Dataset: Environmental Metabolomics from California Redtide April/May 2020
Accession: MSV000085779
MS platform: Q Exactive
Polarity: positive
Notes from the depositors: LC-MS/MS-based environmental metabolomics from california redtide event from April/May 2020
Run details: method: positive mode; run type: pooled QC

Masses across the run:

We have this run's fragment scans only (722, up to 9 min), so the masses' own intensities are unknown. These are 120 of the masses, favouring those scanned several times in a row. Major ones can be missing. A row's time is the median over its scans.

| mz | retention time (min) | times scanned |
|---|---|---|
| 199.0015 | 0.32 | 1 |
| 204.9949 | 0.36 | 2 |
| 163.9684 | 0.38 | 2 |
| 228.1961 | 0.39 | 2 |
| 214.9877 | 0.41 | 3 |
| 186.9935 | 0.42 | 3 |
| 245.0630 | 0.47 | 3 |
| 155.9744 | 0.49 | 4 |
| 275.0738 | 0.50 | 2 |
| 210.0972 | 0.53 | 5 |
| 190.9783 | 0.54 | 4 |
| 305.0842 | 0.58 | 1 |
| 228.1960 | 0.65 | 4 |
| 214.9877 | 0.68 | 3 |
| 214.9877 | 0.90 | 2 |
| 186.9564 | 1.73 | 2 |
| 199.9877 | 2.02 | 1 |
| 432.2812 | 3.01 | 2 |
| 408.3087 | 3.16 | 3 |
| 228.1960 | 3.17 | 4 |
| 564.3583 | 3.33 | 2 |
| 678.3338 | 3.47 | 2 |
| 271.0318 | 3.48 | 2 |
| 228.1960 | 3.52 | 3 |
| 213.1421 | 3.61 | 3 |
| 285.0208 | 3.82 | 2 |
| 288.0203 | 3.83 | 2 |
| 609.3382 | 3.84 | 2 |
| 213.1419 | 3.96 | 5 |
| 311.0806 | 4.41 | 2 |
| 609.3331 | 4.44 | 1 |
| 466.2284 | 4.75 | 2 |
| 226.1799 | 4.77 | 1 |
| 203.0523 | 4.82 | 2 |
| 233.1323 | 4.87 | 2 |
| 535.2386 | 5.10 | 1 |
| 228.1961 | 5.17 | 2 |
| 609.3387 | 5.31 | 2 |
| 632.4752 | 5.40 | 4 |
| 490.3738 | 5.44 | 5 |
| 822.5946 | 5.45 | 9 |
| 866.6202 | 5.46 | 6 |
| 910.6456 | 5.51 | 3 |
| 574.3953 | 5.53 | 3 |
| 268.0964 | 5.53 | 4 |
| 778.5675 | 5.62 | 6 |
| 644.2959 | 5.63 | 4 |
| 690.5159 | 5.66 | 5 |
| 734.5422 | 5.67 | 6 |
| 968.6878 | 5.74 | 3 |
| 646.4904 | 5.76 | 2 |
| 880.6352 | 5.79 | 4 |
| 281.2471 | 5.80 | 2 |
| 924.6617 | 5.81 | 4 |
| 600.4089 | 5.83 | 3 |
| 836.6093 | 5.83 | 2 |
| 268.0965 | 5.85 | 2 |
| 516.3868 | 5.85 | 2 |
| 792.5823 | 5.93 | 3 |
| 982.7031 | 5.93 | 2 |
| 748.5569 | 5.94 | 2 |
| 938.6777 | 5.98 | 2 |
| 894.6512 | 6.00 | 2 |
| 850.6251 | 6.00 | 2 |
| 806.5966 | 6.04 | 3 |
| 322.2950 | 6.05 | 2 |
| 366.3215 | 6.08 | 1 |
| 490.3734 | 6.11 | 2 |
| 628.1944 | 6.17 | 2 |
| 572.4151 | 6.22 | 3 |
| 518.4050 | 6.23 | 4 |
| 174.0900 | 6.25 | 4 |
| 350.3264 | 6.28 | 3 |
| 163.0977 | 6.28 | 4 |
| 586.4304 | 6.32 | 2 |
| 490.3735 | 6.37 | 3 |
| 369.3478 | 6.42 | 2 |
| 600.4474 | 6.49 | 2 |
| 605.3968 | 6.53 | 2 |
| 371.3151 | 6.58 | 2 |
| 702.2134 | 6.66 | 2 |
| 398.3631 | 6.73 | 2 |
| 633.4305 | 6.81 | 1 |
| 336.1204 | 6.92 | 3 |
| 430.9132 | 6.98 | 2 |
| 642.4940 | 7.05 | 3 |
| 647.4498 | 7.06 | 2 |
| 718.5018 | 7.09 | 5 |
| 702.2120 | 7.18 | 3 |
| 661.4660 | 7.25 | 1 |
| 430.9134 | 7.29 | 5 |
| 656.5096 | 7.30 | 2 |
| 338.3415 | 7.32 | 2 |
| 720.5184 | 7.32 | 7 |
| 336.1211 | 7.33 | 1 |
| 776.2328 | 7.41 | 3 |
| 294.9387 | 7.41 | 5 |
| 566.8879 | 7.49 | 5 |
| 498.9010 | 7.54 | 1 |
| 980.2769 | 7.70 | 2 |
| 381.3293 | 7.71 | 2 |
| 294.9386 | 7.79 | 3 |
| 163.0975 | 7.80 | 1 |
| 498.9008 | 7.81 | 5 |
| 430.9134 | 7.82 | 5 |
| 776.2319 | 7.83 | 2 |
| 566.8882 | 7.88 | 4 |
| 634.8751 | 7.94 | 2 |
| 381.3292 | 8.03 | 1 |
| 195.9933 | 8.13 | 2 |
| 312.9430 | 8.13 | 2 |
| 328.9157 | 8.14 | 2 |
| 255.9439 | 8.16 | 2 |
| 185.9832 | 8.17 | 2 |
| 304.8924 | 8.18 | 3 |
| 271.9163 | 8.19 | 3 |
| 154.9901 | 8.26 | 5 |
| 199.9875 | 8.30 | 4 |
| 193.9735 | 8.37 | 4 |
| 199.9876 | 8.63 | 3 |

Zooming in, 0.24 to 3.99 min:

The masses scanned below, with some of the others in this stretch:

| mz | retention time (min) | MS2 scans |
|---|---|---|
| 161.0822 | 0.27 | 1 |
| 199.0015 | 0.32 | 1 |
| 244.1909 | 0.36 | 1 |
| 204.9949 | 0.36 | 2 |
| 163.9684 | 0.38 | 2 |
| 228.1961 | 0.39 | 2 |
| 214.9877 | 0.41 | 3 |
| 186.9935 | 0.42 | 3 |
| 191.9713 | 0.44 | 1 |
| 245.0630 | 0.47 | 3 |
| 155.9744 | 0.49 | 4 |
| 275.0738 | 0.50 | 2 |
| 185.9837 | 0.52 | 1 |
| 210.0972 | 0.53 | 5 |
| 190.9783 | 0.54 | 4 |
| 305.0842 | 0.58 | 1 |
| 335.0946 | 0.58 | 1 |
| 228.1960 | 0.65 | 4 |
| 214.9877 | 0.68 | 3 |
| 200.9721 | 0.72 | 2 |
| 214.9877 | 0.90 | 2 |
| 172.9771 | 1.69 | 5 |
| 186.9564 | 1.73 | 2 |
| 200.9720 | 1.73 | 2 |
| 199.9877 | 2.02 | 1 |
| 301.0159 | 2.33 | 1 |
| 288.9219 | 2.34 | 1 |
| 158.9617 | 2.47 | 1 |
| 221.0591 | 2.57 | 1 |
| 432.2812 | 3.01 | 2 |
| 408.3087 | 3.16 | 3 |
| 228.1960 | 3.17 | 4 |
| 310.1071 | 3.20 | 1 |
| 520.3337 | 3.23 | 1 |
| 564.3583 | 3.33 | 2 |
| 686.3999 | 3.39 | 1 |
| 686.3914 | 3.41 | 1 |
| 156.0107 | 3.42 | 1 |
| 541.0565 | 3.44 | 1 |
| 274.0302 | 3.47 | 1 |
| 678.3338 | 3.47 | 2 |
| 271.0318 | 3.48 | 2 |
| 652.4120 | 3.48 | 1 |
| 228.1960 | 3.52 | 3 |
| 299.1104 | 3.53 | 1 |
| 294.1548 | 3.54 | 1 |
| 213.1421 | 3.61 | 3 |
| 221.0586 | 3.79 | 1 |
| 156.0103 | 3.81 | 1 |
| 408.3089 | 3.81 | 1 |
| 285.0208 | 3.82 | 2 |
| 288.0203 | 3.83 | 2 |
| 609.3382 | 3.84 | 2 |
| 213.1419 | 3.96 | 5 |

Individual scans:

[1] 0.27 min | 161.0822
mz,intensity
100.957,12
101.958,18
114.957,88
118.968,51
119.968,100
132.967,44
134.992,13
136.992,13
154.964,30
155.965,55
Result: Ion formula probably C8H9N4+. Some main peaks are unassigned, so the spectrum may be mixed.

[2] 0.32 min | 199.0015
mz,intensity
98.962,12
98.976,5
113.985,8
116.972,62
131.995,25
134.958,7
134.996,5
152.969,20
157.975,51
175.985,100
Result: Reads as inorganic or metal-containing ion.

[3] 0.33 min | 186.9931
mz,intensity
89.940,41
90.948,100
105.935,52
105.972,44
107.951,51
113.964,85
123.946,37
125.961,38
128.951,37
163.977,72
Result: Reads as inorganic or metal-containing ion.

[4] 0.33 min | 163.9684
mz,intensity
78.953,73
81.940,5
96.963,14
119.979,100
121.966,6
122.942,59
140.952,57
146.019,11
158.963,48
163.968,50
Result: Reads as inorganic or metal-containing ion.

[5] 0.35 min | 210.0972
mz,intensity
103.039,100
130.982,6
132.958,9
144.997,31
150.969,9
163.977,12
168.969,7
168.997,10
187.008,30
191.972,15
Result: C7H16NO6+; most likely C7H12O6 as [M+NH4]+. No structure assigned.
Peaks:
- 103.039: C4H7O3+
Ranked candidates for C7H12O6 [M+NH4]+:
- acetyloxymethoxymethoxymethyl acetate, CC(=O)OCOCOCOC(C)=O: 31%
- none of these: 69%

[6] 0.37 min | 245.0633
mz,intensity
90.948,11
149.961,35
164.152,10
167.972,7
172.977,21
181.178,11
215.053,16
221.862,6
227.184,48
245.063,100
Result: Mass differences fit CH2O to 215.053. Formula: undetermined. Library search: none.

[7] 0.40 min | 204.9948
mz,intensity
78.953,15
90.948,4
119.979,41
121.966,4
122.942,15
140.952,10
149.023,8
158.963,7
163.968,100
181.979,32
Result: Reads as inorganic or metal-containing ion.

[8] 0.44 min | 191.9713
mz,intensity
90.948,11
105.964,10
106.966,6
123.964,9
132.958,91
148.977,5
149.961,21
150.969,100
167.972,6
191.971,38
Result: Reads as inorganic or metal-containing ion.

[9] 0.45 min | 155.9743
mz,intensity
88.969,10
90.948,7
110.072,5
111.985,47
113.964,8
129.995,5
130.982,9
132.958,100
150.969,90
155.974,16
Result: Reads as inorganic or metal-containing ion.

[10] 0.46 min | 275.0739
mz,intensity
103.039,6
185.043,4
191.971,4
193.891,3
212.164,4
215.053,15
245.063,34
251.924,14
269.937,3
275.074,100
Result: Ion formula probably C9H16NaO8+.
Peaks:
- 103.039: C4H7O3+
- 185.043: C6H10NaO5+
- 215.053: C7H12NaO6+
- 245.063: C8H14NaO7+
- 275.074: C9H16NaO8+ (precursor)
Ranked candidates for C9H16O8 [M+Na]+:
- acetyloxymethoxymethoxymethoxymethoxymethyl acetate, CC(=O)OCOCOCOCOCOC(C)=O: 27%
- none of these: 73%

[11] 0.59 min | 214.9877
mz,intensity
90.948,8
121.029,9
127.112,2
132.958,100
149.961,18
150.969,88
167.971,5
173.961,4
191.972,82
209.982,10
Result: Reads as inorganic or metal-containing ion.

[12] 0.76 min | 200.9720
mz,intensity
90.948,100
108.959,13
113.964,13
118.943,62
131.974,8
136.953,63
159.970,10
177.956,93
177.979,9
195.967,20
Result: Reads as inorganic or metal-containing ion.

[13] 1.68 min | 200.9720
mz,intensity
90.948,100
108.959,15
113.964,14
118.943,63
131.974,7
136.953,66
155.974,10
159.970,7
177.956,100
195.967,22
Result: Reads as inorganic or metal-containing ion.

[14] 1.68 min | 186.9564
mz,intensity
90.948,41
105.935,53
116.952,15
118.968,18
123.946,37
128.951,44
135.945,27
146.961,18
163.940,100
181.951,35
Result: Reads as inorganic or metal-containing ion.

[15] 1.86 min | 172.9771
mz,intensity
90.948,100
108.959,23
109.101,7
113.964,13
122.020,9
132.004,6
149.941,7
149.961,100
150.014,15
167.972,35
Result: Reads as inorganic or metal-containing ion.

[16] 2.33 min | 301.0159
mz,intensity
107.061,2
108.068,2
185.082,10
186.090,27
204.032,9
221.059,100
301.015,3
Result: Mass differences fit SO3 to 221.059. Tentative formulas, best first: C10H10ClN4O3S+ 0.32. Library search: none.

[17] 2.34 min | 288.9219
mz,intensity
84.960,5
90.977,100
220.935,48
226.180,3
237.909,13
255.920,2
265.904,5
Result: Reads as inorganic or metal-containing ion.

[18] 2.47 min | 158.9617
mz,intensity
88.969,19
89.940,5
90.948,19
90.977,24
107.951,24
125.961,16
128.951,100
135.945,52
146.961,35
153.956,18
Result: Reads as salt cluster ion.

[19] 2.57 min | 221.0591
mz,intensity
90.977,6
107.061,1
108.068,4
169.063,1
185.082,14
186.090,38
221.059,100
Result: C10H10ClN4+; most likely C10H9ClN4 as [M+H]+. No structure assigned.
Peaks:
- 108.068: C6H8N2+•
- 185.082: C10H9N4+
- 186.090: C10H10N4+•
- 221.059: C10H10ClN4+ (precursor)
Ranked candidates for C10H9ClN4 [M+H]+:
- 4-N-(6-chloropyridazin-3-yl)benzene-1,4-diamine, Nc1ccc(Nc2ccc(Cl)nn2)cc1: 20%
- 4-N-(5-chloropyrimidin-2-yl)benzene-1,4-diamine, Nc1ccc(Nc2ncc(Cl)cn2)cc1: 4%
- Nc1ccc(Nc2nccc(Cl)n2)cc1 (in silico): 3%
- none of these: 73%

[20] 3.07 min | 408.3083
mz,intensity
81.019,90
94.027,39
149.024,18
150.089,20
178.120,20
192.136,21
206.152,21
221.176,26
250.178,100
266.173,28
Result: Formula: undetermined. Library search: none.

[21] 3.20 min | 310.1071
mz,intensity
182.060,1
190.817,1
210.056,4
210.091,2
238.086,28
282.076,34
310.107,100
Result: Ion formula probably C18H16NO4+.
Peaks:
- 182.060: C12H8NO+
- 210.056: C13H8NO2+
- 210.091: C14H12NO+
- 238.086: C15H12NO2+
- 282.076: C16H12NO4+
- 310.107: C18H16NO4+ (precursor)

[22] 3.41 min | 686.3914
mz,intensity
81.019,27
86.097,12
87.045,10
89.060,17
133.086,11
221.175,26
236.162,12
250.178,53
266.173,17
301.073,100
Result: Fragments with one fitting formula: 89.060 C4H9O2+, 87.045 C4H7O2+, 86.097 C5H12N+. Tentative formulas, best first: C38H56NO10+ 0.22. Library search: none.

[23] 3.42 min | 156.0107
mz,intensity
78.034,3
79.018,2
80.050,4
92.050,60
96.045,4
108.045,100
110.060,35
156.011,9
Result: Best structure, with high confidence: Sulfanilic acid, Nc1ccc(S(=O)(=O)O)cc1 (C6H7NO3S, [M+H-H2O]+). Likely class: Benzene and substituted derivatives.
Peaks:
- 80.050: C5H6N+
- 92.050: C6H6N+ (*c1ccc(N)cc1)
- 108.045: C6H6NO+
- 156.011: C6H6NO2S+ (precursor)
Ranked candidates for C6H7NO3S [M+H-H2O]+:
- Sulfanilic acid, Nc1ccc(S(=O)(=O)O)cc1: 96%
- none of these: 4%

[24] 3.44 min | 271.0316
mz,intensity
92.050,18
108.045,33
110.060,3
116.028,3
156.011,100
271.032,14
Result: Neutral formula C9H10N4O2S2 ([M+H]+); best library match sulfamethizole, SMILES Cc1nnc(NS(=O)(=O)c2ccc(N)cc2)s1. (Benzenoids > Benzene and substituted derivatives).
Peaks:
- 92.050: C6H6N+ (*c1ccc(N)cc1)
- 108.045: C6H6NO+
- 110.060: C6H8NO+
- 116.028: C3H6N3S+
- 156.011: C6H6NO2S+ (*S(=O)(=O)c1ccc(N)cc1)
- 271.032: C9H11N4O2S2+ (precursor)

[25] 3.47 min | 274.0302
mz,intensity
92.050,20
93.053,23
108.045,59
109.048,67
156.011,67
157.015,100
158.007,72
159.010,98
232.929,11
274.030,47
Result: Fragments with one fitting formula: 108.045 C6H6NO+, 92.050 C6H6N+. Formula: undetermined. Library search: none.

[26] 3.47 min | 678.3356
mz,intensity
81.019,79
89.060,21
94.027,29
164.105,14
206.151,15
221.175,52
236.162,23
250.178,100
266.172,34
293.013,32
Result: Fragments with one fitting formula: 89.060 C4H9O2+. Formula: undetermined. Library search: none.

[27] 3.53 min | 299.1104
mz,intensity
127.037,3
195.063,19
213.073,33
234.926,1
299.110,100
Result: Likely 3R-[3R-(3R-Hydroxybutyryloxy)-butyryloxy)buteric acid, CC(O)CC(=O)OC(C)CC(=O)OC(C)CC(=O)O (C12H20O7, [M+Na]+).
Peaks:
- 127.037: C4H8NaO3+
- 195.063: C8H12NaO4+
- 213.073: C8H14NaO5+
- 299.110: C12H20NaO7+ (precursor)
Ranked candidates for C12H20O7 [M+Na]+:
- 3R-[3R-(3R-Hydroxybutyryloxy)-butyryloxy)buteric acid, CC(O)CC(=O)OC(C)CC(=O)OC(C)CC(=O)O: 71%
- none of these: 29%

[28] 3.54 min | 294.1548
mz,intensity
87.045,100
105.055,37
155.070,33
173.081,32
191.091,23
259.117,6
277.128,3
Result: Appears at about the same time as scan 27, and together they fit one molecule, C12H20O7, as [M+Na]+ there and [M+NH4]+ here. [M+NH4]+ of C12H20O7; best candidate, uncertain: 3R-[3R-(3R-Hydroxybutyryloxy)-butyryloxy)buteric acid, CC(O)CC(=O)OC(C)CC(=O)OC(C)CC(=O)O. Likely class: Carboxylic acids and derivatives.
Peaks:
- 87.045: C4H7O2+
- 105.055: C4H9O3+
- 155.070: C8H11O3+
- 173.081: C8H13O4+
- 191.091: C8H15O5+
- 259.117: C12H19O6+
Ranked candidates for C12H20O7 [M+NH4]+:
- 3R-[3R-(3R-Hydroxybutyryloxy)-butyryloxy)buteric acid, CC(O)CC(=O)OC(C)CC(=O)OC(C)CC(=O)O: 70%
- none of these: 30%

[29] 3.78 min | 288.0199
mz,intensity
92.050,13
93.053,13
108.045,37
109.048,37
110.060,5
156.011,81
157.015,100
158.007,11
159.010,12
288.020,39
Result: Ion formula C10H11ClN3O3S+; adduct and structure open.
Peaks:
- 92.050: C6H6N+
- 108.045: C6H6NO+
- 110.060: C6H8NO+
- 156.011: C6H6NO2S+
- 159.010: C4H5N3O2S+•
- 288.020: C10H11ClN3O3S+ (precursor)

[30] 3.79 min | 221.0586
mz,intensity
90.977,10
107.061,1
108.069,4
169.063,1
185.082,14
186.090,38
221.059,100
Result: C10H10ClN4+; most likely C10H9ClN4 as [M+H]+. No structure assigned.
Peaks:
- 108.069: C6H8N2+•
- 185.082: C10H9N4+
- 186.090: C10H10N4+•
- 221.059: C10H10ClN4+ (precursor)
Ranked candidates for C10H9ClN4 [M+H]+:
- 4-N-(6-chloropyridazin-3-yl)benzene-1,4-diamine, Nc1ccc(Nc2ccc(Cl)nn2)cc1: 7%
- Nc1ccc(Nc2nccc(Cl)n2)cc1 (in silico): 6%
- 4-N-(5-chloropyrimidin-2-yl)benzene-1,4-diamine, Nc1ccc(Nc2ncc(Cl)cn2)cc1: 6%
- none of these: 81%

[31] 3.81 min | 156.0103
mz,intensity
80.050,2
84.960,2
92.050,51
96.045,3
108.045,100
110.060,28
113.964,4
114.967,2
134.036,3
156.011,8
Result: Best structure, with high confidence: Sulfanilic acid, Nc1ccc(S(=O)(=O)O)cc1 (C6H7NO3S, [M+H-H2O]+). Likely class: Benzene and substituted derivatives.
Peaks:
- 92.050: C6H6N+ (*c1ccc(N)cc1)
- 108.045: C6H6NO+
- 156.011: C6H6NO2S+ (precursor)
Ranked candidates for C6H7NO3S [M+H-H2O]+:
- Sulfanilic acid, Nc1ccc(S(=O)(=O)O)cc1: 95%
- none of these: 5%

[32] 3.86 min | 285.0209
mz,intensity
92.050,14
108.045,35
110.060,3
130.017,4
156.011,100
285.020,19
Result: [M+H]+ of Sulfachloropyridazine (C10H9ClN4O2S); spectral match. Nc1ccc(S(=O)(=O)Nc2ccc(Cl)nn2)cc1. Compound class: Benzenoids / Benzene and substituted derivatives.
Peaks:
- 92.050: C6H6N+ (*c1ccc(N)cc1)
- 108.045: C6H6NO+
- 110.060: C6H8NO+
- 130.017: C4H5ClN3+ (*Nc1ccc(Cl)nn1)
- 156.011: C6H6NO2S+ (*S(=O)(=O)c1ccc(N)cc1)
- 285.020: C10H10ClN4O2S+ (precursor)

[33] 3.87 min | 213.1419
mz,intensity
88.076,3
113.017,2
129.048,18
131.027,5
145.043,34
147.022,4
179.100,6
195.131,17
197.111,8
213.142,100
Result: Mass differences fit H2O to 195.131. Formula: undetermined. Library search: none.

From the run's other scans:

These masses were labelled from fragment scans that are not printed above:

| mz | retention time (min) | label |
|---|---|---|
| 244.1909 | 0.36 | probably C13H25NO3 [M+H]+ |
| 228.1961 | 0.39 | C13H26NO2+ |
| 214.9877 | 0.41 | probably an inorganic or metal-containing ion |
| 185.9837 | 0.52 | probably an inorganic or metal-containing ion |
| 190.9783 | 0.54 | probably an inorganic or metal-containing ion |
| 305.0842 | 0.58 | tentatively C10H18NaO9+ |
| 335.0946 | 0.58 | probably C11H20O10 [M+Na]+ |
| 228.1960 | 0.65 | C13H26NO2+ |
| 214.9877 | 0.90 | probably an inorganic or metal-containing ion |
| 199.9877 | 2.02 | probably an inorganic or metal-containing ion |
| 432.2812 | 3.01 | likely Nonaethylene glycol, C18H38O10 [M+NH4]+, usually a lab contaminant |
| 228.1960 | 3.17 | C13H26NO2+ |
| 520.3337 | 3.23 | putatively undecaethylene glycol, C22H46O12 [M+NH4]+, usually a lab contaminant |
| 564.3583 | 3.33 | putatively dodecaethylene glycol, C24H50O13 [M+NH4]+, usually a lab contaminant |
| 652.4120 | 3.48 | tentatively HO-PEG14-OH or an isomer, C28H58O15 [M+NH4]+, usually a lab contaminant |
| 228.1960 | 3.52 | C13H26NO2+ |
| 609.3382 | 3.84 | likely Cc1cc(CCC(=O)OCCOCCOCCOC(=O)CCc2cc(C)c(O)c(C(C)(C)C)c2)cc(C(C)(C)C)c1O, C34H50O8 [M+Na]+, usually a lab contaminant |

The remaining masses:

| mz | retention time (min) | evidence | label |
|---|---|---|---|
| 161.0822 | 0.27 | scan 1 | tentatively C8H9N4+ (the spectrum may be mixed) |
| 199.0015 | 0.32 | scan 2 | probably an inorganic or metal-containing ion |
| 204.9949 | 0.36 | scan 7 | probably an inorganic or metal-containing ion |
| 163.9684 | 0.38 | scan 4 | probably an inorganic or metal-containing ion |
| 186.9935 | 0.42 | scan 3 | probably an inorganic or metal-containing ion |
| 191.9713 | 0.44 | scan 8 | probably an inorganic or metal-containing ion |
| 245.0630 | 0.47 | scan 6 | no label |
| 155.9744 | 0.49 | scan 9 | probably an inorganic or metal-containing ion |
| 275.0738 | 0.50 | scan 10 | tentatively C9H16NaO8+ |
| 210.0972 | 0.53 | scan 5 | probably C7H12O6 [M+NH4]+ |
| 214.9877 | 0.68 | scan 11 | probably an inorganic or metal-containing ion |
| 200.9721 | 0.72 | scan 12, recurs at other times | probably an inorganic or metal-containing ion (perhaps background, or a peak's tail) |
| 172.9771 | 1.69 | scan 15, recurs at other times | probably an inorganic or metal-containing ion (perhaps background, or a peak's tail) |
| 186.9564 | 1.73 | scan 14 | probably an inorganic or metal-containing ion |
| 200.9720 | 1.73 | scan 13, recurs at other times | probably an inorganic or metal-containing ion (perhaps background, or a peak's tail) |
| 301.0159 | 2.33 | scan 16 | no label |
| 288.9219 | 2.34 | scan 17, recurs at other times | probably an inorganic or metal-containing ion (perhaps background, or a peak's tail) |
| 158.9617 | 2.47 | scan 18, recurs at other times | probably a salt cluster ion (perhaps background, or a peak's tail) |
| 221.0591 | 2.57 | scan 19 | probably C10H9ClN4 [M+H]+ |
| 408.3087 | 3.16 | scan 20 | no label |
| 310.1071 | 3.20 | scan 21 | tentatively C18H16NO4+ |
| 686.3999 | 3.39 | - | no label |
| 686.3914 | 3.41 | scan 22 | no label |
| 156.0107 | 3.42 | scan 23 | Sulfanilic acid, C6H7NO3S [M+H-H2O]+, usually a lab contaminant |
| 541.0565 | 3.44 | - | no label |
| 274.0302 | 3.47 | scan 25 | no label |
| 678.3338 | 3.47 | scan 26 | no label |
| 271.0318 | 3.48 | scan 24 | putatively sulfamethizole, C9H10N4O2S2 [M+H]+, often an added standard |
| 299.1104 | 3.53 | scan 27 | likely 3R-[3R-(3R-Hydroxybutyryloxy)-butyryloxy)buteric acid, C12H20O7 [M+Na]+ |
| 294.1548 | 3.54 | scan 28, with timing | probably [M+NH4]+ of the molecule that gives 299.1104 (C12H20O7) |
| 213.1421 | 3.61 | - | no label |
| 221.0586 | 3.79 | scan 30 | probably C10H9ClN4 [M+H]+ |
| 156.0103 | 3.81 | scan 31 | Sulfanilic acid, C6H7NO3S [M+H-H2O]+, usually a lab contaminant |
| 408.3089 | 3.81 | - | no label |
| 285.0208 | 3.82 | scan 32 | putatively Sulfachloropyridazine, C10H9ClN4O2S [M+H]+, often an added standard |
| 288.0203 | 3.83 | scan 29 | C10H11ClN3O3S+ |
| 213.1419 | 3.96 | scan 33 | no label |

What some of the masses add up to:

- At 3.53 min, 2 masses probably come from one molecule, likely 3R-[3R-(3R-Hydroxybutyryloxy)-butyryloxy)buteric acid (C12H20O7): 299.1104 [M+Na]+ and 294.1548 [M+NH4]+.